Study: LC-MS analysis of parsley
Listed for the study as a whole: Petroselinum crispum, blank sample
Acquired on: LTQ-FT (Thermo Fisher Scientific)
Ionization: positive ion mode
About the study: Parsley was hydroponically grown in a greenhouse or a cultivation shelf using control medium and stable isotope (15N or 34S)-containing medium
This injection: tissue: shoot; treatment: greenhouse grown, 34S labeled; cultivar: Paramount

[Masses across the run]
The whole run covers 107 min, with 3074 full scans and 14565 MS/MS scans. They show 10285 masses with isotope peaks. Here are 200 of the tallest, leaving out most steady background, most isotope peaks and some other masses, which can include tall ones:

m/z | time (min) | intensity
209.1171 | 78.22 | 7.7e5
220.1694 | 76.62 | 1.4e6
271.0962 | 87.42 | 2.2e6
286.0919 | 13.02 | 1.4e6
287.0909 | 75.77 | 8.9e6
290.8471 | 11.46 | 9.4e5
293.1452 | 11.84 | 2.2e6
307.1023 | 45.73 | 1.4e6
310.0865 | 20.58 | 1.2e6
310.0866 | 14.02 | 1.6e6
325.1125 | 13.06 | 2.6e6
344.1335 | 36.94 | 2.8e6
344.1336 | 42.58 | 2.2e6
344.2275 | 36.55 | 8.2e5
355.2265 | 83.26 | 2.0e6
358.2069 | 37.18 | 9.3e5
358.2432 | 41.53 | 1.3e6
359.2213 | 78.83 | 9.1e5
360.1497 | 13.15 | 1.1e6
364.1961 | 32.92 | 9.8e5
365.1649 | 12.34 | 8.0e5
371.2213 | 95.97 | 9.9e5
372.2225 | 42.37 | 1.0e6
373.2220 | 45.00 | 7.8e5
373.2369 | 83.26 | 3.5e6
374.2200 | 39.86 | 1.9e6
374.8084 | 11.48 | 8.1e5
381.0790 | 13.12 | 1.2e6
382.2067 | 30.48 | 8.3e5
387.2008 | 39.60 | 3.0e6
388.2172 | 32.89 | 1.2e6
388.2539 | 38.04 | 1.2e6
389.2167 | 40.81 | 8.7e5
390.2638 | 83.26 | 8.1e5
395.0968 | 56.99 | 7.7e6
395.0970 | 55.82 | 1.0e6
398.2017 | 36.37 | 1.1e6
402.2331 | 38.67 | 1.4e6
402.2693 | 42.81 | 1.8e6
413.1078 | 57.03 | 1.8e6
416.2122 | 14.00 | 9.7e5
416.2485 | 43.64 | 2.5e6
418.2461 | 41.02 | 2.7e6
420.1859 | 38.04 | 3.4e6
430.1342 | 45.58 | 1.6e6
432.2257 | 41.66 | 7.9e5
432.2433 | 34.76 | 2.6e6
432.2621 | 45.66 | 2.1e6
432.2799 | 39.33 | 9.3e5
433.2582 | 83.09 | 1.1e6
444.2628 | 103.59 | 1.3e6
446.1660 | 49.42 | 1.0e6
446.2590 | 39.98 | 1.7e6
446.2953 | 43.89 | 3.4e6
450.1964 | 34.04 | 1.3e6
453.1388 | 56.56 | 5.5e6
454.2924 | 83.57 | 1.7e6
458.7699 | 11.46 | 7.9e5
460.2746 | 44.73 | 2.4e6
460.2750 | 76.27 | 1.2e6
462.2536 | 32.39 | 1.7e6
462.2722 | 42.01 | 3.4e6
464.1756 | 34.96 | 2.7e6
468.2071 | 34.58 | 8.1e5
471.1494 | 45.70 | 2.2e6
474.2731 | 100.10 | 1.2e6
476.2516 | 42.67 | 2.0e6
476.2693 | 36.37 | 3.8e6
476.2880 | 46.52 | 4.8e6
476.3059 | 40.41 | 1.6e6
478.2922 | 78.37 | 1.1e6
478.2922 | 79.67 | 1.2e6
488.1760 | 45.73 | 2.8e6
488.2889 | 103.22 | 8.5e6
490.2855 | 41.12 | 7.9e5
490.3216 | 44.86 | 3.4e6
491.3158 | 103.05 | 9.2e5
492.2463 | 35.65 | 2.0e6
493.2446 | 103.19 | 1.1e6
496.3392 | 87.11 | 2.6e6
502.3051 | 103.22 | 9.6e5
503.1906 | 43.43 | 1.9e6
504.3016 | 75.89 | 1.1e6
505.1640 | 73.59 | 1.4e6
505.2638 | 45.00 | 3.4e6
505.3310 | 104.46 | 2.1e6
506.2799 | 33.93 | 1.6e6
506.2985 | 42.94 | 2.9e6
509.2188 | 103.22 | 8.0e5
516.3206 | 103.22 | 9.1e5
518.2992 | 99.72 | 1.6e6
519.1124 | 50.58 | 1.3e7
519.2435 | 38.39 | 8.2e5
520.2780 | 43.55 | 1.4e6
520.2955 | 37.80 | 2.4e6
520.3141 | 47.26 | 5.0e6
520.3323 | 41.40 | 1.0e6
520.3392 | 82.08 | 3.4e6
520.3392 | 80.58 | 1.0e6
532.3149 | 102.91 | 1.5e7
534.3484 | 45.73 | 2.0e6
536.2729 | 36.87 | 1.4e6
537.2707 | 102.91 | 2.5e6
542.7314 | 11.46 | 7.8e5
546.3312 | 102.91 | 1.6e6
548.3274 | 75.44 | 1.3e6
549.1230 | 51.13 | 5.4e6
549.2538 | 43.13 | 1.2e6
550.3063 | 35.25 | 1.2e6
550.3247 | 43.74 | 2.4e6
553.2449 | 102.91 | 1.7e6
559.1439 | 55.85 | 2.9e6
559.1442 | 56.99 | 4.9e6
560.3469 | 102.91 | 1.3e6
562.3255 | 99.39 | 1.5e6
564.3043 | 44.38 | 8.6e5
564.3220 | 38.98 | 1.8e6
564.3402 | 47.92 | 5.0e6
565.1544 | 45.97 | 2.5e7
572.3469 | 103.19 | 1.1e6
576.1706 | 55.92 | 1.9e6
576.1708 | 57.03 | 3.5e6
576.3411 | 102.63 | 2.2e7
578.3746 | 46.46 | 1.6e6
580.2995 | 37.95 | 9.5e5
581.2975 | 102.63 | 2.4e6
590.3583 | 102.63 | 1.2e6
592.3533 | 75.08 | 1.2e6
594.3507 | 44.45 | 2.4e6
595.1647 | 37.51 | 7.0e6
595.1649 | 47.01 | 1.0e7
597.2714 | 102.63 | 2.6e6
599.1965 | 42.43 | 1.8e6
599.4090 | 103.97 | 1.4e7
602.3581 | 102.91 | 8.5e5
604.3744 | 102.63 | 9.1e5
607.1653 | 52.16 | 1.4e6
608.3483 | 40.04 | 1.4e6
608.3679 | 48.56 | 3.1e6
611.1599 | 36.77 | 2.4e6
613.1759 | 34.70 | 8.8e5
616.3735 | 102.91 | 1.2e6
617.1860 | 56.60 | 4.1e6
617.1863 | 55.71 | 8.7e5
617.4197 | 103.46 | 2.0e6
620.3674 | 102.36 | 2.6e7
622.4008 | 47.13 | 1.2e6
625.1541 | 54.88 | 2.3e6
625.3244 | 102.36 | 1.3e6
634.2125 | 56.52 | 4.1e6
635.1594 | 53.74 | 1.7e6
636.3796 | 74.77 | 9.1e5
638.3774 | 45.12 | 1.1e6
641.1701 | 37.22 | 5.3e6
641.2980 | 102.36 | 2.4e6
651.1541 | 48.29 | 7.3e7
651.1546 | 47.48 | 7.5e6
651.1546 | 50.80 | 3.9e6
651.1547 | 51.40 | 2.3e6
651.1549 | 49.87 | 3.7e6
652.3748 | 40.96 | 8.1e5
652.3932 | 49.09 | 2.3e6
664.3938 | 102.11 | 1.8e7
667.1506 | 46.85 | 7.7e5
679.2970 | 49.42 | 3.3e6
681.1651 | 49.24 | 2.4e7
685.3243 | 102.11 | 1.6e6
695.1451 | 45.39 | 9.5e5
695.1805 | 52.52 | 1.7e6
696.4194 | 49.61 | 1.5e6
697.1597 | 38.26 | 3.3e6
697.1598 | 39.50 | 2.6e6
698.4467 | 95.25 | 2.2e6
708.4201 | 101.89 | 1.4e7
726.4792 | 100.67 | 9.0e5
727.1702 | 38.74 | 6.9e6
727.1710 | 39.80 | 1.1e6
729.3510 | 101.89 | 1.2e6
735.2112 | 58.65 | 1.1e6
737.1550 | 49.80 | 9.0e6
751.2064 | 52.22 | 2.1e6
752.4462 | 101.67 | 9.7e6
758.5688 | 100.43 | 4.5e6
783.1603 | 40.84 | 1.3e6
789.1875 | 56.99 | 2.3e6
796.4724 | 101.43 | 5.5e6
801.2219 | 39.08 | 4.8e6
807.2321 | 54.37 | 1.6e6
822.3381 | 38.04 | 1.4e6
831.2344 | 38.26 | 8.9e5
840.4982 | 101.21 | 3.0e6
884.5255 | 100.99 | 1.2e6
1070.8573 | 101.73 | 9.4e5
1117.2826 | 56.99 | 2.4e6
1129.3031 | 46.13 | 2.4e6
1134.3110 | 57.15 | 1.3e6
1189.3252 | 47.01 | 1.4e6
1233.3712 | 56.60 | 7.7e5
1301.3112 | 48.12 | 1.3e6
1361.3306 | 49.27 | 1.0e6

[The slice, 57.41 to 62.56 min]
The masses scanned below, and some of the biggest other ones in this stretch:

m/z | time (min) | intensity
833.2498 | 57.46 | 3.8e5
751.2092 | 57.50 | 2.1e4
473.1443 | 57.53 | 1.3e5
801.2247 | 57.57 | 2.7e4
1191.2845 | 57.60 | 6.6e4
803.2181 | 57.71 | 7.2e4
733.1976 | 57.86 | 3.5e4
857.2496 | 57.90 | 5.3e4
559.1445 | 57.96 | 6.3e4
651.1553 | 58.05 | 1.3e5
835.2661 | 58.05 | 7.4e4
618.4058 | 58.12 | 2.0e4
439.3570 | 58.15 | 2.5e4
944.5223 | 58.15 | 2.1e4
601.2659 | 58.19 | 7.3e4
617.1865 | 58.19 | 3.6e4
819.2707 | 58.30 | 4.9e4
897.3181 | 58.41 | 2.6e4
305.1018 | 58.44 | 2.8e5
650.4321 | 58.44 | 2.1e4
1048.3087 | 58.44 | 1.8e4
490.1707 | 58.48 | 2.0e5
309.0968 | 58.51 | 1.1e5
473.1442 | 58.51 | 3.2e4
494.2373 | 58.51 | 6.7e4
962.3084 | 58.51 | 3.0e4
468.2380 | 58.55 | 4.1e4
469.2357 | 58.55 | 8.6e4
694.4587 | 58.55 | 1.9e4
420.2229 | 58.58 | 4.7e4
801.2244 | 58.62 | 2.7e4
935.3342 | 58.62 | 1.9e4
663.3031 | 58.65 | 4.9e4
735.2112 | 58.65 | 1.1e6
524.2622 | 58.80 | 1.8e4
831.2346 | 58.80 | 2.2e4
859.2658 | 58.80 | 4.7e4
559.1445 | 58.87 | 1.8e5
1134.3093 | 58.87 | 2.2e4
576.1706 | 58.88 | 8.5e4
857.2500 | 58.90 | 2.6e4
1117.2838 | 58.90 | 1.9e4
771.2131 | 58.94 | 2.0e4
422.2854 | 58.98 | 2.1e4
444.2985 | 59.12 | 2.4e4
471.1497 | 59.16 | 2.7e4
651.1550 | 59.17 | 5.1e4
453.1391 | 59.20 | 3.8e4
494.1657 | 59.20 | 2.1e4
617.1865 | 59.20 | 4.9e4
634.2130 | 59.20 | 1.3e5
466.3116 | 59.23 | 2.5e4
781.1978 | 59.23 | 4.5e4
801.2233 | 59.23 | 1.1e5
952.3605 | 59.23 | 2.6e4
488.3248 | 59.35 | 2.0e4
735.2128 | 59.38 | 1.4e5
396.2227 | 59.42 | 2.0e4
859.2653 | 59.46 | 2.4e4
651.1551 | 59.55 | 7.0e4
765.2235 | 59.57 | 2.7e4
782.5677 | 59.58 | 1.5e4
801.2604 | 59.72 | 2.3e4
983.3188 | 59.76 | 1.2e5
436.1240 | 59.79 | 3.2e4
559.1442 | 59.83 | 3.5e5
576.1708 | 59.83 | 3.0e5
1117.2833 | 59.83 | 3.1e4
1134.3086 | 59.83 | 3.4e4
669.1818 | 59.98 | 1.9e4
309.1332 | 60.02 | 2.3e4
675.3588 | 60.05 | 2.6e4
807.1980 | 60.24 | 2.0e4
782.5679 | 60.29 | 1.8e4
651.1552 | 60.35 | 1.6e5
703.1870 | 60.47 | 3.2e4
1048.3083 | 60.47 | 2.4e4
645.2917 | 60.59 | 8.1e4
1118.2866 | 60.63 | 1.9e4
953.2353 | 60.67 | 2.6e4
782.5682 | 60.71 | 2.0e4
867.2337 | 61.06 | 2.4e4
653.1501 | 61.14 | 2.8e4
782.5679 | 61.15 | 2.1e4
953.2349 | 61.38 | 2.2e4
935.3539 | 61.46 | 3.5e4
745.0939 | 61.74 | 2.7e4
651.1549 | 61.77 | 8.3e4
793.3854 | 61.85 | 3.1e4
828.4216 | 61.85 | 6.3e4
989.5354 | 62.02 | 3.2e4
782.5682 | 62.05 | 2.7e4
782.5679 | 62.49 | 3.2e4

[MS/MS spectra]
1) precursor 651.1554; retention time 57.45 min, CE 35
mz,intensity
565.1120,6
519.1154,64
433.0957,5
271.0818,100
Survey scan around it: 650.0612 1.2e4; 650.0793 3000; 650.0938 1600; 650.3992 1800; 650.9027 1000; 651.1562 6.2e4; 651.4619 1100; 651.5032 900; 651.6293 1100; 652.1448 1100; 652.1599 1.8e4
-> Neutral losses: C5H8O4 to 519.1154. Candidate ion formulas, none certain: C21H37N2O17P2+, score 0.29. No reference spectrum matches.

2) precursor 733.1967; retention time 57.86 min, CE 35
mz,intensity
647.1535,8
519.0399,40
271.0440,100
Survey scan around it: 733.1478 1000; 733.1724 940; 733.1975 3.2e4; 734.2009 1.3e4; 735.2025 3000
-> Candidate ion formulas, none certain: C33H34N4NaO14+, score 0.13. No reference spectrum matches.

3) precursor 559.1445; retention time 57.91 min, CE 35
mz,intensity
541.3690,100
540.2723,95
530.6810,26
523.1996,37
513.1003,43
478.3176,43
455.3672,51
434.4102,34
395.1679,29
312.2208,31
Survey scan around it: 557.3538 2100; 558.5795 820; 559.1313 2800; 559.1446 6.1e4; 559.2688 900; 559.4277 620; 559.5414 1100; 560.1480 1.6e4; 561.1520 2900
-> No confident formula. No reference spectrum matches.

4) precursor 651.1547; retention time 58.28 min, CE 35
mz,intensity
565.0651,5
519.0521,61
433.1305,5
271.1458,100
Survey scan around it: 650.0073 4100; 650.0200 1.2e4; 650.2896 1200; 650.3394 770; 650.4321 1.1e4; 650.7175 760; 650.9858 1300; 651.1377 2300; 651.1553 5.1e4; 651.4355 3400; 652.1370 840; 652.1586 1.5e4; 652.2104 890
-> The ion is C29H31O17+. This scan alone may not settle the call.

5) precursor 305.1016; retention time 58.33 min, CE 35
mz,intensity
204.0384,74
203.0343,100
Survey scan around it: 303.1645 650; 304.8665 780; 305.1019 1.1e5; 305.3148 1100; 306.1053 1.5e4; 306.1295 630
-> Ion formula probably C16H17O6+.
Fragment ions:
  203.0343 C11H7O4+ (C5H10O2 lost)
Possible structures for C16H16O6 [M+H]+ (probability):
  0.26 Oxypeucedanin, CC(C)(O)C(O)COc1c2ccoc2cc2oc(=O)ccc12
  0.74 not listed

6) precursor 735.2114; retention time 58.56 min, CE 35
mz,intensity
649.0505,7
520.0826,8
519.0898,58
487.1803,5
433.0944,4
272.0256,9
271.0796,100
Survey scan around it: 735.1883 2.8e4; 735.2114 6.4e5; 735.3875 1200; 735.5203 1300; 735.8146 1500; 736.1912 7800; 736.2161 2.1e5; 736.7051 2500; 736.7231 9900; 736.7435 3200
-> Candidate ion formulas, none certain: C28H40N4O17P+, score 0.13. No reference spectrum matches.

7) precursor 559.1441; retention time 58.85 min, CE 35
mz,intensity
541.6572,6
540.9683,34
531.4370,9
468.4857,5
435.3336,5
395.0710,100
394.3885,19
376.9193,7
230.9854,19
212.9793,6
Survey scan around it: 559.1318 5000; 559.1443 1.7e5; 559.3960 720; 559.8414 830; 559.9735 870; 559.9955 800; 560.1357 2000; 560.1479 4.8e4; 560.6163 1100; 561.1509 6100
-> Ion formula probably C27H27O13+. Some main peaks are unassigned, so the spectrum may be mixed.

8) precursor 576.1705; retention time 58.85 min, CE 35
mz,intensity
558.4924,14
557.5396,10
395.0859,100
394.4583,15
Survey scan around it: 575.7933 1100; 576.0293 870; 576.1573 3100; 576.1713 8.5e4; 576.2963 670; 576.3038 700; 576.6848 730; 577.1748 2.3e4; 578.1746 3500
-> Candidate ion formulas, none certain: C27H30NO13+, score 0.40. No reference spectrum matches.

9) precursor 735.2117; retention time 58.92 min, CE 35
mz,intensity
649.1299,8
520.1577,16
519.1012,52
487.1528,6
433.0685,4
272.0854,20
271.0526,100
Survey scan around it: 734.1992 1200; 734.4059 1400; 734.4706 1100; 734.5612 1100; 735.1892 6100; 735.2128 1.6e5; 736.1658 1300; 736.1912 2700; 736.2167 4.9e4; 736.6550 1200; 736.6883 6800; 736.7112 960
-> Candidate ion formulas, none certain: C28H40N4O17P+, score 0.29. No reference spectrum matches.

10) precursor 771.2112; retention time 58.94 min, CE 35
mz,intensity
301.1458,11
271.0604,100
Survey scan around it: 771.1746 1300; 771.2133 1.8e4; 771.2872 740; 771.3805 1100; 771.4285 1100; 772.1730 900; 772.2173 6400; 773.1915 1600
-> Ion C37H39O18+, likely [M]+ of C37H39O18; structure open.
Fragment ions:
  271.0604 C15H11O5+
Possible structures (probability):
  0.17 CC(=O)OCC1OC(Oc2cc(O)c3c(=O)c(-c4ccc(O)cc4)coc3c2)C=CC1OC1OC(COC(C)=O)C(OC(C)=O)C(OC(C)=O)C1OC(C)=O as [M+H]+
  0.05 Pelargonidin 3-(6''-ferulylglucoside)-5-glucoside, COc1cc(C=CC(=O)OCC2OC(Oc3cc4c(OC5OC(CO)C(O)C(O)C5O)cc(O)cc4[o+]c3-c3ccc(O)cc3)C(O)C(O)C2O)ccc1O as [M]+
  0.78 not listed

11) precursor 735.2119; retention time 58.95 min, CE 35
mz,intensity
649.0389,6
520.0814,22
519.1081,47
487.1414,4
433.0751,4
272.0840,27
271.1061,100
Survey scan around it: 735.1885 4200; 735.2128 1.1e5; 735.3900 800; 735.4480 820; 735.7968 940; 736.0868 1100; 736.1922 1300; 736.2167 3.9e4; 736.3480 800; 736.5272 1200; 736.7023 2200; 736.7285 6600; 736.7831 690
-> Candidate ion formulas, none certain: C28H40N4O17P+, score 0.09. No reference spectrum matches.

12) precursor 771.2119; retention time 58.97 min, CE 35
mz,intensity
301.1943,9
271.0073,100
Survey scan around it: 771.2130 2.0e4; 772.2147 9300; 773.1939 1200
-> Ion formula probably C37H39O18+. This scan alone may not settle the call.
Fragment ions:
  271.0073 C10H7O9+
  301.1943 C23H25+
Possible structures (probability):
  0.11 CC(=O)OCC1OC(Oc2cc(O)c3c(=O)c(-c4ccc(O)cc4)coc3c2)C=CC1OC1OC(COC(C)=O)C(OC(C)=O)C(OC(C)=O)C1OC(C)=O as [M+H]+
  0.03 Pelargonidin 3-(6''-ferulylglucoside)-5-glucoside, COc1cc(C=CC(=O)OCC2OC(Oc3cc4c(OC5OC(CO)C(O)C(O)C5O)cc(O)cc4[o+]c3-c3ccc(O)cc3)C(O)C(O)C2O)ccc1O as [M]+
  0.86 not listed

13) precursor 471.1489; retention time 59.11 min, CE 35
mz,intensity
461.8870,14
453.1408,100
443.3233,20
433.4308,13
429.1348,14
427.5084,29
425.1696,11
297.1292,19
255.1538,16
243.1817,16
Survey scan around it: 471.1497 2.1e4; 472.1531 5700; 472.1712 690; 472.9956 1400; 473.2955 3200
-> Candidate ion formulas, none certain: C23H24FN4O4S+, score 0.09. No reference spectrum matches.

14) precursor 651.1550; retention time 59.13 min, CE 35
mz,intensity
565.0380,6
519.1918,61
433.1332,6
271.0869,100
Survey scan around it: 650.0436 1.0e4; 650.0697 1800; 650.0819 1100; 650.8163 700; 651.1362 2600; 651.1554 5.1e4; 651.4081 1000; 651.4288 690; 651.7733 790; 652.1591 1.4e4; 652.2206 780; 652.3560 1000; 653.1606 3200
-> Candidate ion formulas, none certain: C21H37N2O17P2+, score 0.27. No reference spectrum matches.

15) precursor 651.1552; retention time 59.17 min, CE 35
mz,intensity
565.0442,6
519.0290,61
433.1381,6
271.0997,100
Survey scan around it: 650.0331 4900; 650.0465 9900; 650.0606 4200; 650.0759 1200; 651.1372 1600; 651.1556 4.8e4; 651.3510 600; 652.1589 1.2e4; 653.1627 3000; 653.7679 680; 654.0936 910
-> Candidate ion formulas, none certain: C21H37N2O17P2+, score 0.43. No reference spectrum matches.

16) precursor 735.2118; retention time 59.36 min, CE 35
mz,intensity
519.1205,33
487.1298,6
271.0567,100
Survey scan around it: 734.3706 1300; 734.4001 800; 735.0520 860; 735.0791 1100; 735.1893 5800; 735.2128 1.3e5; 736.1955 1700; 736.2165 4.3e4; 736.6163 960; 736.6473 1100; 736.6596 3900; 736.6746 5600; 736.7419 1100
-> Candidate ion formulas, none certain: C28H40N4O17P+, score 0.32. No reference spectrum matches.

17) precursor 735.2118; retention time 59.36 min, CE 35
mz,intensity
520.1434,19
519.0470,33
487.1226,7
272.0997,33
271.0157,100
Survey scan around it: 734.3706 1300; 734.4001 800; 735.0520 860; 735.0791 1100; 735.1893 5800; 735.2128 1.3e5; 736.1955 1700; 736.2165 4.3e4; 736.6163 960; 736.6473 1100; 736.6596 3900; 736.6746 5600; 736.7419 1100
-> Candidate ion formulas, none certain: C28H40N4O17P+, score 0.10. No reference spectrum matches.

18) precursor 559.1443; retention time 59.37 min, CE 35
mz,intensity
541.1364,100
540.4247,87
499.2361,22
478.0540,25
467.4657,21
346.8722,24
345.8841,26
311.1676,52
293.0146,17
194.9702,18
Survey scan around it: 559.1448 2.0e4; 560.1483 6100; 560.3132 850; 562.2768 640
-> Ion formula probably C27H27O13+. Some main peaks are unassigned, so the spectrum may be mixed.

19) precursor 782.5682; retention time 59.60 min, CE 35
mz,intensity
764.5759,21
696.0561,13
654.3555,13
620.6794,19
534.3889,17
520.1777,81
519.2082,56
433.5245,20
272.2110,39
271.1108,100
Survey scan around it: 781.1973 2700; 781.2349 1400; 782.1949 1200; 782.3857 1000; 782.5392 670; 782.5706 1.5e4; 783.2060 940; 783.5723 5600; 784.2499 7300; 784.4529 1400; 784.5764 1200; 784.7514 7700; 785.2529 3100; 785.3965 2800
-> Ion formula probably C44H81NO8P+. Some main peaks are unassigned, so the spectrum may be mixed.

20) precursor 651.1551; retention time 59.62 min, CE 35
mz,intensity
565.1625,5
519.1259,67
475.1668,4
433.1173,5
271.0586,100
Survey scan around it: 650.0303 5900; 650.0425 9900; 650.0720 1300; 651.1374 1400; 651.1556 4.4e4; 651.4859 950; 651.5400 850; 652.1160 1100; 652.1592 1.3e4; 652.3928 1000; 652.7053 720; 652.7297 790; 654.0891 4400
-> Ion formula probably C29H31O17+. This spectrum alone may not be enough to confirm it.

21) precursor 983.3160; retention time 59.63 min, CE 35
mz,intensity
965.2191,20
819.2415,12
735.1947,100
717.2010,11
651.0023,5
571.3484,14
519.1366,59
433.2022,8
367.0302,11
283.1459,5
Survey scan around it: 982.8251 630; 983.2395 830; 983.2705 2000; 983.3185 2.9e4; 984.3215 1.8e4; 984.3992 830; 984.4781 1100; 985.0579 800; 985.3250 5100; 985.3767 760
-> Ion formula probably C46H56NaO22+.
Fragment ions:
  367.0302 C15H11O11+
  433.2022 C27H29O5+

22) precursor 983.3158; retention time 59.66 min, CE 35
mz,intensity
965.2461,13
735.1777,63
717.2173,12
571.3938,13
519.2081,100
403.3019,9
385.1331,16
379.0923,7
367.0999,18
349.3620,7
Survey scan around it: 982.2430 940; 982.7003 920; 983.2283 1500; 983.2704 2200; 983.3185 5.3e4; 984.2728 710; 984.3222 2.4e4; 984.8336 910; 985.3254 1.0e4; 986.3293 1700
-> Ion formula probably C46H56NaO22+.
Fragment ions:
  367.0999 C15H20NaO9+

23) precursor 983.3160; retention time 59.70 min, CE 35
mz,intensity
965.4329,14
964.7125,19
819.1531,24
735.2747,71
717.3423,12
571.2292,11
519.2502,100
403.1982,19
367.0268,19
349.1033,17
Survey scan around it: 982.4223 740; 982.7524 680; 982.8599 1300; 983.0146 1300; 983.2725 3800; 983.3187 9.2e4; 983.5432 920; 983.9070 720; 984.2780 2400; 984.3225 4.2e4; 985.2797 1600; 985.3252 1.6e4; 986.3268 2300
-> Ion formula probably C46H56NaO22+.
Fragment ions:
  349.1033 C19H18NaO5+
  367.0268 C13H12NaO11+
  519.2502 C33H36NaO4+
  571.2292 C32H36NaO8+
  735.2747 C41H44NaO11+

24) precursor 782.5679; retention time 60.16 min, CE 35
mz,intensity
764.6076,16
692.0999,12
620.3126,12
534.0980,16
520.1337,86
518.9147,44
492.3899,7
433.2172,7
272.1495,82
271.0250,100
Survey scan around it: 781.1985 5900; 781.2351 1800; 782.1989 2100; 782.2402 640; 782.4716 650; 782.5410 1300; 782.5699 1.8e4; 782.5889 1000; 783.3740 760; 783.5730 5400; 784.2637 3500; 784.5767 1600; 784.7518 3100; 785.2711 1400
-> Ion formula probably C44H81NO8P+. Some main peaks are unassigned, so the spectrum may be mixed.

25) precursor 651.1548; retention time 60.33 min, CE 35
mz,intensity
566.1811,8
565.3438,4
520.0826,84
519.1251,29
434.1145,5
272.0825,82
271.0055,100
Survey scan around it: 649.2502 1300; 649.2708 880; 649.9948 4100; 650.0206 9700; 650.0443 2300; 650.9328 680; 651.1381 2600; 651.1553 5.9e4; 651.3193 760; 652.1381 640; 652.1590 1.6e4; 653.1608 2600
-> Candidate ion formulas, none certain: C23H32N4O16P+, score 0.18. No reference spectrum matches.

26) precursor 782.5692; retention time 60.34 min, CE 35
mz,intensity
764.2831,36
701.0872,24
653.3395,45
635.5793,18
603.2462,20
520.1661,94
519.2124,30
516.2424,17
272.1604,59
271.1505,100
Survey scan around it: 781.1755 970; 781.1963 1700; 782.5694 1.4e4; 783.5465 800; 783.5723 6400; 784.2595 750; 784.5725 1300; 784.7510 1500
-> Ion formula probably C44H81NO8P+. Some main peaks are unassigned, so the spectrum may be mixed.

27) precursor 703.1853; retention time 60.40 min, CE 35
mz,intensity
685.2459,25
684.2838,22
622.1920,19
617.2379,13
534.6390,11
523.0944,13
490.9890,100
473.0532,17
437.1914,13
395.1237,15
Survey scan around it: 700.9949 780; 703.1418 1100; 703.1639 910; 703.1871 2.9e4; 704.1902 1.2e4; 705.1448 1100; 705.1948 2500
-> Candidate ion formulas, none certain: C36H34N4NaO6P2+, score 0.13. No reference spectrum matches.

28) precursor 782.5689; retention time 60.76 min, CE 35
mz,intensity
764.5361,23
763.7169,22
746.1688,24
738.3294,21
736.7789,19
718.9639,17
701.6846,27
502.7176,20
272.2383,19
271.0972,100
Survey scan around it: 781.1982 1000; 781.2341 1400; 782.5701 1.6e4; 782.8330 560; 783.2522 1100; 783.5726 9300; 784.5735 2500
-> A weak lead: PC 36:4, C44H80NO8P, [M+H]+. Some main peaks are unassigned, so the spectrum may be mixed.

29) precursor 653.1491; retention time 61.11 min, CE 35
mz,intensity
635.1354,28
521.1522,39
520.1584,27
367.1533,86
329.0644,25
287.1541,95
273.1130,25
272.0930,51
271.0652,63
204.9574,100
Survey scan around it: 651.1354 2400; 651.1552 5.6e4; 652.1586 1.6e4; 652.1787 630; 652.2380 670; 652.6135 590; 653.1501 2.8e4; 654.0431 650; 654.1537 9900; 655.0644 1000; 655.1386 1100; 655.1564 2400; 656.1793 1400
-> Ion C23H28F3N6O11S+; neutral C23H27F3N6O11S, RDBE 12; structure open.
Fragment ions:
  635.1354 C23H26F3N6O10S+ (H2O lost)

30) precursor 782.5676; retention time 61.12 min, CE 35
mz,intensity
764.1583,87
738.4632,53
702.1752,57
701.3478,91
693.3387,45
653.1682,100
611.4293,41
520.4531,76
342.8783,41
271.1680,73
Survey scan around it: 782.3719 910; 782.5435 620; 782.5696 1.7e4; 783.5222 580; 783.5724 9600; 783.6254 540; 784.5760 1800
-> Ion formula probably C44H81NO8P+. This scan alone may not settle the call. Some main peaks are unassigned, so the spectrum may be mixed.

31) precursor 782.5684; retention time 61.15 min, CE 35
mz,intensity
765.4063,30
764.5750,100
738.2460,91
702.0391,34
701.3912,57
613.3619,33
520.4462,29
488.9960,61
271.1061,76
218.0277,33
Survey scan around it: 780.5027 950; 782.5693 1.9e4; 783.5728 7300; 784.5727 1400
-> Ion formula probably C44H81NO8P+. Some main peaks are unassigned, so the spectrum may be mixed.

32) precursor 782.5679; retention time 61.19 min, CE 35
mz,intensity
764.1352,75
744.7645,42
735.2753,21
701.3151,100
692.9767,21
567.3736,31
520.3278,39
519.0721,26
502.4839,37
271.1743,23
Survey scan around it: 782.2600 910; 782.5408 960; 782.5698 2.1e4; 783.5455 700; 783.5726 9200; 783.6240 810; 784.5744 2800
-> Ion formula probably C44H81NO8P+. This scan alone may not settle the call. Some main peaks are unassigned, so the spectrum may be mixed.

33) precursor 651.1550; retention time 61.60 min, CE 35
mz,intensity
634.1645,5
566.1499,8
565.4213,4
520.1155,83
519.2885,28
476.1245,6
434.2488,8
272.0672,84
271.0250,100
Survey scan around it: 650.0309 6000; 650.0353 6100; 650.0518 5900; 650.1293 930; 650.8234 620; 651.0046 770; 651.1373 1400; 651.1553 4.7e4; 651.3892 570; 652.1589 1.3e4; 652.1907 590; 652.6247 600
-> The ion is C29H31O17+. This scan alone may not settle the call.
Fragment ions:
  272.0672 C15H12O5+•

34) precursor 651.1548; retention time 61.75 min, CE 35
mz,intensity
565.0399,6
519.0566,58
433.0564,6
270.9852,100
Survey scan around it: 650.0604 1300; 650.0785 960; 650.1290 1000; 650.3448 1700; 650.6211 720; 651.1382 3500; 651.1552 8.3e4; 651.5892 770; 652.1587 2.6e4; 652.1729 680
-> The ion is C29H31O17+. This scan alone may not settle the call.

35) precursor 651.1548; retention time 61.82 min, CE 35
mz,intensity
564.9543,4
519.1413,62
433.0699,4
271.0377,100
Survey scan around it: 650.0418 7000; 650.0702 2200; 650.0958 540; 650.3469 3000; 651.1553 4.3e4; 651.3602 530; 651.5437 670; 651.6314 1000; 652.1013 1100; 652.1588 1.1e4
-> The ion is C29H31O17+. This scan alone may not settle the call.

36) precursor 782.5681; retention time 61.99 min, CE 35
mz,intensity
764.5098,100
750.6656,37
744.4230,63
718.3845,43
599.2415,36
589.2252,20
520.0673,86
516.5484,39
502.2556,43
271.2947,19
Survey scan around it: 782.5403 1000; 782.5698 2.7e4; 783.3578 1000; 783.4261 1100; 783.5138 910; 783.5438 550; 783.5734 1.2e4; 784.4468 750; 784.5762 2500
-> Ion formula probably C44H81NO8P+. Some main peaks are unassigned, so the spectrum may be mixed.

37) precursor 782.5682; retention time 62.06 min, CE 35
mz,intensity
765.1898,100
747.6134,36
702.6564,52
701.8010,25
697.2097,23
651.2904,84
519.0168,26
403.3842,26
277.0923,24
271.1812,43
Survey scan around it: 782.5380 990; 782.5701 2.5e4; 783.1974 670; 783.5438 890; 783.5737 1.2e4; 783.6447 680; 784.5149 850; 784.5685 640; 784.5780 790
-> Ion formula probably C44H81NO8P+. Some main peaks are unassigned, so the spectrum may be mixed.

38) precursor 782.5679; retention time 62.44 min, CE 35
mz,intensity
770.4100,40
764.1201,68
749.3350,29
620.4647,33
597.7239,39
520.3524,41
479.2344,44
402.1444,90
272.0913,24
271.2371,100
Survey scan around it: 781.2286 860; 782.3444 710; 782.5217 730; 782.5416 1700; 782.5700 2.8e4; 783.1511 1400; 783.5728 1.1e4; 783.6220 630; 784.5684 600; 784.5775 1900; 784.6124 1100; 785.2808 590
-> Ion formula probably C44H81NO8P+. Some main peaks are unassigned, so the spectrum may be mixed.

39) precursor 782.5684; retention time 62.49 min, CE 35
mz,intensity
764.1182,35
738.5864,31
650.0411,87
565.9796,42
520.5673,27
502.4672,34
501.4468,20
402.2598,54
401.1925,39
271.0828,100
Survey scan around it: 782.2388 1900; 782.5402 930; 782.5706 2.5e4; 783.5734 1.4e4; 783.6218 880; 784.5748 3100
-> Likely the lipid PC 36:4 (C44H80NO8P, [M+H]+).

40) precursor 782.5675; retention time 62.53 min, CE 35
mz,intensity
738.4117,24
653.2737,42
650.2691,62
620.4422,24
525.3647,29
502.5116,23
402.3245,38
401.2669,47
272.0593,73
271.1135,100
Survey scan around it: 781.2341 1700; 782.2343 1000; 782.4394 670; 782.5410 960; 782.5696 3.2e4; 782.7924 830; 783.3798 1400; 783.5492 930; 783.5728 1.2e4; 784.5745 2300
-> Ion formula probably C44H81NO8P+. This scan alone may not settle the call.

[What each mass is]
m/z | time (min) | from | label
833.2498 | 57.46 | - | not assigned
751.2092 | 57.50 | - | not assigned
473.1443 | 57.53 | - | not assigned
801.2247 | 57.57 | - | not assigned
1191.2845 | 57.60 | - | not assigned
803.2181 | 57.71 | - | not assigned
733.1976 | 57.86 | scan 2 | not assigned
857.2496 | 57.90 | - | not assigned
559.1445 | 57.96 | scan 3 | not assigned
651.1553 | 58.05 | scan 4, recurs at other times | probably C29H31O17+ (perhaps background, or a peak's tail)
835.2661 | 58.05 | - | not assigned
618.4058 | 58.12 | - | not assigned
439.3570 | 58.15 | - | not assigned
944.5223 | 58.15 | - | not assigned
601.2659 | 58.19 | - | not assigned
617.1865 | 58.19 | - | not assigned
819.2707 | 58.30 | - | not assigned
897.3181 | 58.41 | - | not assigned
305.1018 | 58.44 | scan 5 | tentatively C16H17O6+
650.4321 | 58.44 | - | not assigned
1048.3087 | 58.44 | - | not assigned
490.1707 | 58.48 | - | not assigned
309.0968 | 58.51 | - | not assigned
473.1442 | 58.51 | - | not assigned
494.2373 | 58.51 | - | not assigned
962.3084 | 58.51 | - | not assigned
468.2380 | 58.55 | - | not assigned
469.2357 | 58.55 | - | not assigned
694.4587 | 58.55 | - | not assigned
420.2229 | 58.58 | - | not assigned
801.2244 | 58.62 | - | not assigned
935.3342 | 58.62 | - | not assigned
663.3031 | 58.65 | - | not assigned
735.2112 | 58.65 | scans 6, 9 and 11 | not assigned
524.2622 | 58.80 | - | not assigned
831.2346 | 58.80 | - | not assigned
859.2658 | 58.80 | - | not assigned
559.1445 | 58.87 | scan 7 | tentatively C27H27O13+ (the spectrum may be mixed), which with 1117.2838 and 1134.3093 fits [M+H]+ of C27H26O13
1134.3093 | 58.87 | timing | probably [2M+NH4]+ of the molecule that gives 559.1445 (tentatively C27H26O13)
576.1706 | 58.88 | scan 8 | not assigned
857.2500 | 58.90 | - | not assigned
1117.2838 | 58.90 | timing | probably [2M+H]+ of the molecule that gives 559.1445 (tentatively C27H26O13)
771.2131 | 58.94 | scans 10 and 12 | probably C37H39O18 [M]+
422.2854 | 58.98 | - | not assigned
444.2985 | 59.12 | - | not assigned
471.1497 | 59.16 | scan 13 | not assigned
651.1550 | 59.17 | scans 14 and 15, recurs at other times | not assigned (perhaps background, or a peak's tail)
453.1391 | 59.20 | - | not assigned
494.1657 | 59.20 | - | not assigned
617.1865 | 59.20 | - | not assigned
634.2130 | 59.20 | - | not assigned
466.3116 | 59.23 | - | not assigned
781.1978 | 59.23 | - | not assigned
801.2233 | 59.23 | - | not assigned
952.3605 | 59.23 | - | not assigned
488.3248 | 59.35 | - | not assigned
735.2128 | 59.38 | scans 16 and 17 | not assigned
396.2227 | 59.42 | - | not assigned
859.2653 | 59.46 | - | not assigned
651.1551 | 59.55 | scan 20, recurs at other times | tentatively C29H31O17+ (perhaps background, or a peak's tail)
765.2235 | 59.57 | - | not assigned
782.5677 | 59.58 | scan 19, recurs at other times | tentatively C44H81NO8P+ (the spectrum may be mixed) (perhaps background, or a peak's tail)
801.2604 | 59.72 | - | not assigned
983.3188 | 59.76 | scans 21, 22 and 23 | tentatively C46H56NaO22+
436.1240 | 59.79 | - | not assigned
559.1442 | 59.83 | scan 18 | tentatively C27H27O13+ (the spectrum may be mixed), which with 576.1708, 1117.2833 and 1134.3086 fits [M+H]+ of C27H26O13
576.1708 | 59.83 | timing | probably [M+NH4]+ of the molecule that gives 559.1442 (tentatively C27H26O13)
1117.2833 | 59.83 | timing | probably [2M+H]+ of the molecule that gives 559.1442 (tentatively C27H26O13)
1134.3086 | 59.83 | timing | probably [2M+NH4]+ of the molecule that gives 559.1442 (tentatively C27H26O13)
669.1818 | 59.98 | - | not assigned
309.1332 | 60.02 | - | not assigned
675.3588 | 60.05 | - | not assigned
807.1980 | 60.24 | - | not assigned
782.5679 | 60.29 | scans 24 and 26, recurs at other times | tentatively C44H81NO8P+ (the spectrum may be mixed) (perhaps background, or a peak's tail)
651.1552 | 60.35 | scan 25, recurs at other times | not assigned (perhaps background, or a peak's tail)
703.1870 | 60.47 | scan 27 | not assigned
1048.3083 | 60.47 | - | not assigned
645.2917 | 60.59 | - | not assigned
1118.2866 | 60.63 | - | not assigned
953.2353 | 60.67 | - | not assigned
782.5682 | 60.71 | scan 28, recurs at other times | tentatively PC 36:4, C44H80NO8P [M+H]+ (the spectrum may be mixed) (perhaps background, or a peak's tail)
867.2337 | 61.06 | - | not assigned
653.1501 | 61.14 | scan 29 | C23H28F3N6O11S+
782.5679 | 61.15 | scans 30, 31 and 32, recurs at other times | tentatively C44H81NO8P+ (the spectrum may be mixed) (perhaps background, or a peak's tail)
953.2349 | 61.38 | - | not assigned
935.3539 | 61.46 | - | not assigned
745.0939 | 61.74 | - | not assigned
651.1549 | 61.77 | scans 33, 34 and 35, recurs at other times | probably C29H31O17+ (perhaps background, or a peak's tail)
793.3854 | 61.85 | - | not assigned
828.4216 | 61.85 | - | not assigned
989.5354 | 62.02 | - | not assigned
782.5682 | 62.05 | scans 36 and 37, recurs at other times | tentatively C44H81NO8P+ (the spectrum may be mixed) (perhaps background, or a peak's tail)
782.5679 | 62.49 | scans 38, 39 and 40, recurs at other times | likely PC 36:4, C44H80NO8P [M+H]+ (perhaps background, or a peak's tail)

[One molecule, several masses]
- At 58.87 min, 3 masses probably come from one molecule, C27H26O13: 559.1445 [M+H]+, 1117.2838 [2M+H]+ and 1134.3093 [2M+NH4]+.
- At 59.83 min, 4 masses probably come from one molecule, C27H26O13: 559.1442 [M+H]+, 576.1708 [M+NH4]+, 1117.2833 [2M+H]+ and 1134.3086 [2M+NH4]+.